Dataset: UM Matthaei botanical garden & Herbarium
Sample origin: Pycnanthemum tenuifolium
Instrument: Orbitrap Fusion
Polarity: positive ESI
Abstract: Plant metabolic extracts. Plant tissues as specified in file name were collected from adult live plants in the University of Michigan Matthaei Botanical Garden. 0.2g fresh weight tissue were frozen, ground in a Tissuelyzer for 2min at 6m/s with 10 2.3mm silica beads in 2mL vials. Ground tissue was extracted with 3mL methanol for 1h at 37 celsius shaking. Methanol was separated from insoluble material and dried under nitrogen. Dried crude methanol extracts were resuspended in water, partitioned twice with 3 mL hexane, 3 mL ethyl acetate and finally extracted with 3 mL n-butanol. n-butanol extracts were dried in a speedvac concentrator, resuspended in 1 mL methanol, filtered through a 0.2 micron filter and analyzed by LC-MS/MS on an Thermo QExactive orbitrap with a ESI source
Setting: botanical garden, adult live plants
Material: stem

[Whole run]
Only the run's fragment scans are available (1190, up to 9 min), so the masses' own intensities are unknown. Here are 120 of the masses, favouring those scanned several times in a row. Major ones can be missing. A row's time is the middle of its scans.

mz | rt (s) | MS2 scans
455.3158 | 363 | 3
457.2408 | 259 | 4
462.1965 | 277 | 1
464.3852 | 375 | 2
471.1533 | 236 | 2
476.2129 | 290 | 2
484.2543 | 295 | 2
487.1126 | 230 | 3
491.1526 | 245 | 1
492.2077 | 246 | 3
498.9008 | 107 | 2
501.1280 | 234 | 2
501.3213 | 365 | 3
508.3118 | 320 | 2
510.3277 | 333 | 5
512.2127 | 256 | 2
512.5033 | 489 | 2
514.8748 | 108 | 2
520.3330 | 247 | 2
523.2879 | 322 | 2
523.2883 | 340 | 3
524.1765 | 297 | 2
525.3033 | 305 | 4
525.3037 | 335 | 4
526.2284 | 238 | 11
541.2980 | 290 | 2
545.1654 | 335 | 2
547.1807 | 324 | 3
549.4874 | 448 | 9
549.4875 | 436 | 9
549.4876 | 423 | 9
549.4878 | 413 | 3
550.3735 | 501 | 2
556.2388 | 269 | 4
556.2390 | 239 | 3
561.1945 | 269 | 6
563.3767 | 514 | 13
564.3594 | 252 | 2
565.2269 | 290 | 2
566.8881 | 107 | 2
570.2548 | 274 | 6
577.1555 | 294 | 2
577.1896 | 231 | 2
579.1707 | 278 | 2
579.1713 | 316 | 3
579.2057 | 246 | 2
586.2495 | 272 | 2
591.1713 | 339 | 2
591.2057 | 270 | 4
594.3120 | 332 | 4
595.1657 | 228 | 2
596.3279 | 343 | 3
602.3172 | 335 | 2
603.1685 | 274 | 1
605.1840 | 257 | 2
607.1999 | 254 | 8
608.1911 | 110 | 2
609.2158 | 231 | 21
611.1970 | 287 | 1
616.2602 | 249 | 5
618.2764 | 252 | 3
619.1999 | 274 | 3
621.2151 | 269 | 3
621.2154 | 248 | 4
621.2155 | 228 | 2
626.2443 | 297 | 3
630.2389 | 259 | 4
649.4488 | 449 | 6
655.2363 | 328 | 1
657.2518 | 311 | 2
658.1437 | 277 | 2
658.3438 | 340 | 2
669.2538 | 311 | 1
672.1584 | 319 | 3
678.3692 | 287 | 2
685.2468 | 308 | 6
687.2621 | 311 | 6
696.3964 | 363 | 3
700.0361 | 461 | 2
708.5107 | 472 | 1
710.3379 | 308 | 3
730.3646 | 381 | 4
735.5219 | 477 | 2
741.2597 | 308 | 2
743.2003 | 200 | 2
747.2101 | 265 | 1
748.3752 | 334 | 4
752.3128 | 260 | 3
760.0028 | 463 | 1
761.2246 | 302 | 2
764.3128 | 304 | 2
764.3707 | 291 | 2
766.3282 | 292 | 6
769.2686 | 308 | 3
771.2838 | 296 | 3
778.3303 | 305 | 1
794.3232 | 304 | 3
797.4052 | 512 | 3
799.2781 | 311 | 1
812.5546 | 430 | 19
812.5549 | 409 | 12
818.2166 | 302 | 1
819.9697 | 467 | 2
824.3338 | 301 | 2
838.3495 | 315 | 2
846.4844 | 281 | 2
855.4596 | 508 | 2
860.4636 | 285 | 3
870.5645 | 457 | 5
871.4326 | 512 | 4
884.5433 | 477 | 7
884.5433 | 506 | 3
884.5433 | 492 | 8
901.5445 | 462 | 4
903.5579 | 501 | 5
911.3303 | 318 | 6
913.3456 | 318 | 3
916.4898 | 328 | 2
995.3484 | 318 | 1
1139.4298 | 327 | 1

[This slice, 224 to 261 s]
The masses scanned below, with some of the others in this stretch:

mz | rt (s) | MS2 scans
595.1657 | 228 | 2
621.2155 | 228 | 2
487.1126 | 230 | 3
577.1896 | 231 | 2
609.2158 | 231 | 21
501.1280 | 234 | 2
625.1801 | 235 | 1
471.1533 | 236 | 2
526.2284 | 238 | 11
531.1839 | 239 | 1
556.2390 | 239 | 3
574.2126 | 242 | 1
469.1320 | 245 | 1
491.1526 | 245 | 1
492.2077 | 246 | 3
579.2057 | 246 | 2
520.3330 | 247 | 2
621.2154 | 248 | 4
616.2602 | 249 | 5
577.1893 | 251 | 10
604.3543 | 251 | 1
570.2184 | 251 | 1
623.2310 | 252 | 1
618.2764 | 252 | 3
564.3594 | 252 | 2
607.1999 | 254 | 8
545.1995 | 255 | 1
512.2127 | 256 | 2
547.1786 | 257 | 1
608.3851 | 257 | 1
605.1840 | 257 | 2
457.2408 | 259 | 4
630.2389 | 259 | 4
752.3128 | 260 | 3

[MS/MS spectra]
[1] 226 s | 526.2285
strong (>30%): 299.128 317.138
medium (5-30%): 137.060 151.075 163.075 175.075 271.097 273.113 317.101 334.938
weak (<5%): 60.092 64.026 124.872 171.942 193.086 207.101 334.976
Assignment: Tentatively 4,7'-Epoxy-3'-methoxy-4',5,9,9'-lignanetetrol 9'-glucoside, COc1cc(C2Oc3c(O)cc(CCCO)cc3C2COC2OC(CO)C(O)C(O)C2O)ccc1O or a related isomer (C25H32O11, [M+NH4]+). Confidence 0.52.
Ranked candidates for C25H32O11 [M+NH4]+: 4,7'-Epoxy-3'-methoxy-4',5,9,9'-lignanetetrol 9'-glucoside, COc1cc(C2Oc3c(O)cc(CCCO)cc3C2COC2OC(CO)C(O)C(O)C2O)ccc1O 28% | Massonianoside D, COc1cc(C2Oc3c(O)cc(CCCO)cc3C2CO)ccc1OC1OC(CO)C(O)C(O)C1O 4% | not listed 68%
Peaks: 137.060: C8H9O2+ | 151.075: C9H11O2+ | 163.075: C10H11O2+ | 175.075: C11H11O2+ | 207.101: C12H15O3+ | 271.097: C16H15O4+ | 273.113: C16H17O4+ | 299.128: C18H19O4+ | 317.101: C17H17O6+ | 317.138: C18H21O5+

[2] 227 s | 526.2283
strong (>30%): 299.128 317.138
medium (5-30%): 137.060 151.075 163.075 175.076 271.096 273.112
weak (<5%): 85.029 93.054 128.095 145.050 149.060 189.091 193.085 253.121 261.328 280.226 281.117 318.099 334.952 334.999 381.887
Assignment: Tentatively 4,7'-Epoxy-3'-methoxy-4',5,9,9'-lignanetetrol 9'-glucoside, COc1cc(C2Oc3c(O)cc(CCCO)cc3C2COC2OC(CO)C(O)C(O)C2O)ccc1O or a related isomer (C25H32O11, [M+NH4]+). Confidence 0.52.
Ranked candidates for C25H32O11 [M+NH4]+: 4,7'-Epoxy-3'-methoxy-4',5,9,9'-lignanetetrol 9'-glucoside, COc1cc(C2Oc3c(O)cc(CCCO)cc3C2COC2OC(CO)C(O)C(O)C2O)ccc1O 28% | Massonianoside D, COc1cc(C2Oc3c(O)cc(CCCO)cc3C2CO)ccc1OC1OC(CO)C(O)C(O)C1O 4% | not listed 68%
Peaks: 137.060: C8H9O2+ | 151.075: C9H11O2+ | 163.075: C10H11O2+ | 175.076: C11H11O2+ | 189.091: C12H13O2+ | 271.096: C16H15O4+ | 273.112: C16H17O4+ | 299.128: C18H19O4+ | 317.138: C18H21O5+

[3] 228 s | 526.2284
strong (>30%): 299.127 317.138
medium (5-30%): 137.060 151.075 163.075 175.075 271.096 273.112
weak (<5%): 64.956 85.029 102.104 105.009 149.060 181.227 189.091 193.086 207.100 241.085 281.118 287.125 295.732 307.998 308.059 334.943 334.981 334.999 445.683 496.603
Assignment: Tentatively 4,7'-Epoxy-3'-methoxy-4',5,9,9'-lignanetetrol 9'-glucoside, COc1cc(C2Oc3c(O)cc(CCCO)cc3C2COC2OC(CO)C(O)C(O)C2O)ccc1O or a related isomer (C25H32O11, [M+NH4]+). Confidence 0.52.
Ranked candidates for C25H32O11 [M+NH4]+: 4,7'-Epoxy-3'-methoxy-4',5,9,9'-lignanetetrol 9'-glucoside, COc1cc(C2Oc3c(O)cc(CCCO)cc3C2COC2OC(CO)C(O)C(O)C2O)ccc1O 28% | Massonianoside D, COc1cc(C2Oc3c(O)cc(CCCO)cc3C2CO)ccc1OC1OC(CO)C(O)C(O)C1O 4% | not listed 68%
Peaks: 137.060: C8H9O2+ | 149.060: C9H9O2+ | 151.075: C9H11O2+ | 163.075: C10H11O2+ | 175.075: C11H11O2+ | 271.096: C16H15O4+ | 273.112: C16H17O4+ | 299.127: C18H19O4+ | 317.138: C18H21O5+

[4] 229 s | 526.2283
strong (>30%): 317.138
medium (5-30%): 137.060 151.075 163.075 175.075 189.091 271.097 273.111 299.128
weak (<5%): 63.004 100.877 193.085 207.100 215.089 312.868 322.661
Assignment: Tentatively 4,7'-Epoxy-3'-methoxy-4',5,9,9'-lignanetetrol 9'-glucoside, COc1cc(C2Oc3c(O)cc(CCCO)cc3C2COC2OC(CO)C(O)C(O)C2O)ccc1O or a related isomer (C25H32O11, [M+NH4]+). Confidence 0.52.
Ranked candidates for C25H32O11 [M+NH4]+: 4,7'-Epoxy-3'-methoxy-4',5,9,9'-lignanetetrol 9'-glucoside, COc1cc(C2Oc3c(O)cc(CCCO)cc3C2COC2OC(CO)C(O)C(O)C2O)ccc1O 28% | Massonianoside D, COc1cc(C2Oc3c(O)cc(CCCO)cc3C2CO)ccc1OC1OC(CO)C(O)C(O)C1O 4% | not listed 68%
Peaks: 137.060: C8H9O2+ | 151.075: C9H11O2+ | 163.075: C10H11O2+ | 175.075: C11H11O2+ | 189.091: C12H13O2+ | 271.097: C16H15O4+ | 273.111: C16H17O4+ | 299.128: C18H19O4+ | 317.138: C18H21O5+

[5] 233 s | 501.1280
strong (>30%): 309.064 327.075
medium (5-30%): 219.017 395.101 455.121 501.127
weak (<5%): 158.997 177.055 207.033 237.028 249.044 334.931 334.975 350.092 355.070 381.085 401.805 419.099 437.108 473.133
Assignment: Precursor loses CH2O2 to 455.121. Ranked ion formulas (unconfirmed): C19H25N4O10S+, score 0.24.

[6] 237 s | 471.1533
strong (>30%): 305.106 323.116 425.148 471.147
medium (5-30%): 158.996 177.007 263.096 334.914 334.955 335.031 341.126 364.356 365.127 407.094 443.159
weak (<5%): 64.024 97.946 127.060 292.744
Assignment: Precursor loses CO to 443.159, CH2O2 to 425.148. Ranked ion formulas (unconfirmed): C27H23N2O6+, score 0.19.

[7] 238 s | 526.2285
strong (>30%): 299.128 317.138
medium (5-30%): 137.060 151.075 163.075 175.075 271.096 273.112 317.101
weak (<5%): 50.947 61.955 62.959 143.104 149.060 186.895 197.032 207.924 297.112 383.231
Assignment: Tentatively 4,7'-Epoxy-3'-methoxy-4',5,9,9'-lignanetetrol 9'-glucoside, COc1cc(C2Oc3c(O)cc(CCCO)cc3C2COC2OC(CO)C(O)C(O)C2O)ccc1O or a related isomer (C25H32O11, [M+NH4]+). Confidence 0.52.
Ranked candidates for C25H32O11 [M+NH4]+: 4,7'-Epoxy-3'-methoxy-4',5,9,9'-lignanetetrol 9'-glucoside, COc1cc(C2Oc3c(O)cc(CCCO)cc3C2COC2OC(CO)C(O)C(O)C2O)ccc1O 28% | Massonianoside D, COc1cc(C2Oc3c(O)cc(CCCO)cc3C2CO)ccc1OC1OC(CO)C(O)C(O)C1O 4% | not listed 68%
Peaks: 137.060: C8H9O2+ | 151.075: C9H11O2+ | 163.075: C10H11O2+ | 175.075: C11H11O2+ | 271.096: C16H15O4+ | 273.112: C16H17O4+ | 299.128: C18H19O4+ | 317.101: C17H17O6+ | 317.138: C18H21O5+

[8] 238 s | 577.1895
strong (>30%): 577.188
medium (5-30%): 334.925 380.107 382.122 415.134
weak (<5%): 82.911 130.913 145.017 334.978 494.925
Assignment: Tentative composition C26H34NaO13+. A better scan would help confirm this.

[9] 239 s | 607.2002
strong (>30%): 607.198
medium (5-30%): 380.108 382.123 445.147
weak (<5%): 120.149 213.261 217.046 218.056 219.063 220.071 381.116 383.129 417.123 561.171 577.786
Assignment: C27H36NaO14+; most likely C27H36O14 as [M+Na]+. No structure assigned. Confidence 0.95.
Peaks: 218.056: C10H11NaO4+• | 219.063: C10H12NaO4+ | 220.071: C10H13NaO4+• | 380.108: C16H21NaO9+• | 381.116: C16H22NaO9+ | 382.123: C16H23NaO9+• | 445.147: C21H26NaO9+ | 607.198: C27H36NaO14+ (precursor)

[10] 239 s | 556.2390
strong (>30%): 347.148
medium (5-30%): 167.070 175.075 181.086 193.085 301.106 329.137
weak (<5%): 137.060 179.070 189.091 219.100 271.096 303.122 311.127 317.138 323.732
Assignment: Level 3: related to the [M+NH4]+ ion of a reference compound, COc1ccc(C2Oc3c(OC)cc(CCCO)cc3C2COC2OC(CO)C(O)C(O)C2O)cc1OC, with +O -CH2 (+1.9793 Da). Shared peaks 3, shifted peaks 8. Formula C26H34O12, [M+NH4]+. The formula is firmer than the structure.
Peaks: 137.060: C8H9O2+ | 167.070: C9H11O3+ | 175.075: C11H11O2+ | 179.070: C10H11O3+ | 189.091: C12H13O2+ | 271.096: C16H15O4+ | 301.106: C17H17O5+ | 303.122: C17H19O5+ | 317.138: C18H21O5+ | 329.137: C19H21O5+ | 347.148: C19H23O6+

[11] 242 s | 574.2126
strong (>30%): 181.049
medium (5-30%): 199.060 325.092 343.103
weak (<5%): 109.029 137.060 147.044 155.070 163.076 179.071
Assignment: C25H36NO14+; most likely C25H32O14 as [M+NH4]+. No structure assigned. Confidence 0.99.
Peaks: 181.049: C9H9O4+ | 199.060: C9H11O5+ | 325.092: C15H17O8+ | 343.103: C15H19O9+

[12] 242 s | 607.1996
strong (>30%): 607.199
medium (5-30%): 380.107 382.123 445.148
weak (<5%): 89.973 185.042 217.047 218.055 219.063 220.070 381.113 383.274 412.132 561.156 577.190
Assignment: C27H36NaO14+; most likely C27H36O14 as [M+Na]+. No structure assigned. Confidence 0.95.
Peaks: 185.042: C6H10NaO5+ | 217.047: C10H10NaO4+ | 218.055: C10H11NaO4+• | 219.063: C10H12NaO4+ | 220.070: C10H13NaO4+• | 380.107: C16H21NaO9+• | 382.123: C16H23NaO9+• | 445.148: C21H26NaO9+ | 561.156: C25H30NaO13+ | 577.190: C26H34NaO13+ | 607.199: C27H36NaO14+ (precursor)

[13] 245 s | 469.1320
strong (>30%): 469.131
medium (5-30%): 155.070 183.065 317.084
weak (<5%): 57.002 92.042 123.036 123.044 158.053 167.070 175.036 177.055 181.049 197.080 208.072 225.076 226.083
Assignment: C19H26NaO12+; most likely C19H26O12 as [M+Na]+. No structure assigned. Confidence 0.97.
Peaks: 123.044: C7H7O2+ | 155.070: C8H11O3+ | 167.070: C9H11O3+ | 175.036: C8H8NaO3+ | 177.055: C10H9O3+ | 181.049: C9H9O4+ | 183.065: C9H11O4+ | 225.076: C11H13O5+ | 317.084: C11H18NaO9+ | 469.131: C19H26NaO12+ (precursor)

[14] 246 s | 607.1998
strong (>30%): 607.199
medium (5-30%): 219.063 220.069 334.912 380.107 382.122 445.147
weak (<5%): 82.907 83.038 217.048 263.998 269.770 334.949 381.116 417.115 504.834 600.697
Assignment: C27H36NaO14+; most likely C27H36O14 as [M+Na]+. No structure assigned. A better scan would help confirm this. Confidence 0.92.
Peaks: 217.048: C10H10NaO4+ | 219.063: C10H12NaO4+ | 380.107: C16H21NaO9+• | 381.116: C16H22NaO9+ | 417.115: C19H22NaO9+ | 445.147: C21H26NaO9+ | 607.199: C27H36NaO14+ (precursor)

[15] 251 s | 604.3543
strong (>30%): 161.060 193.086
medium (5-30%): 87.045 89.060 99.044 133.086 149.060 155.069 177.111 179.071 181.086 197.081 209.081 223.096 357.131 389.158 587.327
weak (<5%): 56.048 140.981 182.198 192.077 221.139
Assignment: Fragments with one fitting formula: 99.044 C5H7O2+, 89.060 C4H9O2+, 87.045 C4H7O2+. Commonly read as 89.060 (polyethylene glycol unit), though other structures fit.

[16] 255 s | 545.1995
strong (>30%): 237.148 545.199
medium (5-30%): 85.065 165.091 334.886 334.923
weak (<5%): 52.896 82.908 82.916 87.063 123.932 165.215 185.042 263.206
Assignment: Tentative composition C26H34NaO11+. A better scan would help confirm this. Confidence 0.80.
Peaks: 85.065: C5H9O+ | 165.091: C10H13O2+ | 237.148: C14H21O3+ | 545.199: C26H34NaO11+ (precursor)

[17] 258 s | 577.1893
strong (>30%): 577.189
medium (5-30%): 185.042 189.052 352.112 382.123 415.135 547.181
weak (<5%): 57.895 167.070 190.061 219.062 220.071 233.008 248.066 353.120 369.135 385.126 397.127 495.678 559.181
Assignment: C26H34NaO13+; most likely C26H34O13 as [M+Na]+. No structure assigned. Confidence 0.99.
Peaks: 185.042: C6H10NaO5+ | 189.052: C9H10NaO3+ | 190.061: C9H11NaO3+• | 219.062: C10H12NaO4+ | 220.071: C10H13NaO4+• | 352.112: C15H21NaO8+• | 353.120: C15H22NaO8+ | 382.123: C16H23NaO9+• | 385.126: C19H22NaO7+ | 397.127: C20H22NaO7+ | 415.135: C20H24NaO8+ | 547.181: C25H32NaO12+ | 559.181: C26H32NaO12+ | 577.189: C26H34NaO13+ (precursor)

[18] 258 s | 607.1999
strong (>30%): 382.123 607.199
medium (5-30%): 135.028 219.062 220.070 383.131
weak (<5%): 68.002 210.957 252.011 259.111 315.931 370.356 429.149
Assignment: C27H36NaO14+; most likely C27H36O14 as [M+Na]+. No structure assigned. Confidence 0.97.
Peaks: 135.028: C4H7O5+ | 219.062: C10H12NaO4+ | 220.070: C10H13NaO4+• | 259.111: C19H15O+ | 382.123: C16H23NaO9+• | 383.131: C16H24NaO9+ | 607.199: C27H36NaO14+ (precursor)

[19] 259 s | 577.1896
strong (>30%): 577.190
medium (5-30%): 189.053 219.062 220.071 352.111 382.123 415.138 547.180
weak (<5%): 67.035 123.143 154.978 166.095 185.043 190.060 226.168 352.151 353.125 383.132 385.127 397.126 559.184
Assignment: C26H34NaO13+; most likely C26H34O13 as [M+Na]+. No structure assigned. Confidence 0.99.
Peaks: 185.043: C6H10NaO5+ | 189.053: C9H10NaO3+ | 190.060: C9H11NaO3+• | 220.071: C10H13NaO4+• | 353.125: C17H21O8+ | 382.123: C16H23NaO9+• | 383.132: C16H24NaO9+ | 397.126: C20H22NaO7+ | 415.138: C20H24NaO8+ | 547.180: C25H32NaO12+ | 577.190: C26H34NaO13+ (precursor)

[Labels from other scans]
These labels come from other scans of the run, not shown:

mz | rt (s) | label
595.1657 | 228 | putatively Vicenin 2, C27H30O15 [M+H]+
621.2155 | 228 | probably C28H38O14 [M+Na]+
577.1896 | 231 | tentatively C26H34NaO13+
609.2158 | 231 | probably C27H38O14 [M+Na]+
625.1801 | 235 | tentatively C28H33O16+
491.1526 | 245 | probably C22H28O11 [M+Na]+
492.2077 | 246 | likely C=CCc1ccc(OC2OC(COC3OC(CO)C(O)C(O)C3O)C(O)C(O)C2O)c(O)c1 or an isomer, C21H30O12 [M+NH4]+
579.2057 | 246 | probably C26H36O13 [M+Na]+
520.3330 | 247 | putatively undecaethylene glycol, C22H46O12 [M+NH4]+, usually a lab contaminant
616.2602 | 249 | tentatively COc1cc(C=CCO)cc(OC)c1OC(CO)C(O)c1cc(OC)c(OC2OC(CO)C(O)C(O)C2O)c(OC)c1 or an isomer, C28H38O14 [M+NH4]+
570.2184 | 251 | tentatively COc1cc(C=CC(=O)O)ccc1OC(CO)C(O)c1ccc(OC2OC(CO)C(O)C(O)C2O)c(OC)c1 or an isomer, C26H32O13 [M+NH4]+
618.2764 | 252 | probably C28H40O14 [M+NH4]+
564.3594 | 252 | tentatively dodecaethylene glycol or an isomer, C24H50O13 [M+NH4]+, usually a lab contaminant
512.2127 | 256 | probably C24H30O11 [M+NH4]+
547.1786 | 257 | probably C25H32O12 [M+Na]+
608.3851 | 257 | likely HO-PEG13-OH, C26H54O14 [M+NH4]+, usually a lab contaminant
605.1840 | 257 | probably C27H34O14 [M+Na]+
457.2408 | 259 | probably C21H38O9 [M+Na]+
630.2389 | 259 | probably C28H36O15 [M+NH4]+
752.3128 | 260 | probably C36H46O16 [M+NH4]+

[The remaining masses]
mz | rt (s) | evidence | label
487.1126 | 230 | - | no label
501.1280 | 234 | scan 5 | no label
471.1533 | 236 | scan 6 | no label
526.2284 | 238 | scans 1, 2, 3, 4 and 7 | tentatively 4,7'-Epoxy-3'-methoxy-4',5,9,9'-lignanetetrol 9'-glucoside or an isomer, C25H32O11 [M+NH4]+
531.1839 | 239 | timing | probably [M+Na]+ of the molecule that gives 526.2284 (C25H32O11)
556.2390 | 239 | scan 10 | probably C26H34O12 [M+NH4]+
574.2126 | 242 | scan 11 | probably C25H32O14 [M+NH4]+
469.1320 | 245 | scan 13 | probably C19H26O12 [M+Na]+
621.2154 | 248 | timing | probably [M+Na]+ of the molecule that gives 616.2602 (C28H38O14)
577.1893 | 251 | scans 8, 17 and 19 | probably C26H34O13 [M+Na]+
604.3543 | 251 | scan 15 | no label
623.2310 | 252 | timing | probably [M+Na]+ of the molecule that gives 618.2764 (C28H40O14)
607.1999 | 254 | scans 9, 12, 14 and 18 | probably C27H36O14 [M+Na]+
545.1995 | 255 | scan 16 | tentatively C26H34NaO11+

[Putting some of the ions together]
- At 238 s, 2 masses probably come from one molecule, tentatively 4,7'-Epoxy-3'-methoxy-4',5,9,9'-lignanetetrol 9'-glucoside or an isomer (C25H32O11): 526.2284 [M+NH4]+ and 531.1839 [M+Na]+.
- At 249 s, 2 masses probably come from one molecule, tentatively COc1cc(C=CCO)cc(OC)c1OC(CO)C(O)c1cc(OC)c(OC2OC(CO)C(O)C(O)C2O)c(OC)c1 or an isomer (C28H38O14): 616.2602 [M+NH4]+ and 621.2154 [M+Na]+.
- At 252 s, 2 masses probably come from one molecule, C28H40O14: 618.2764 [M+NH4]+ and 623.2310 [M+Na]+.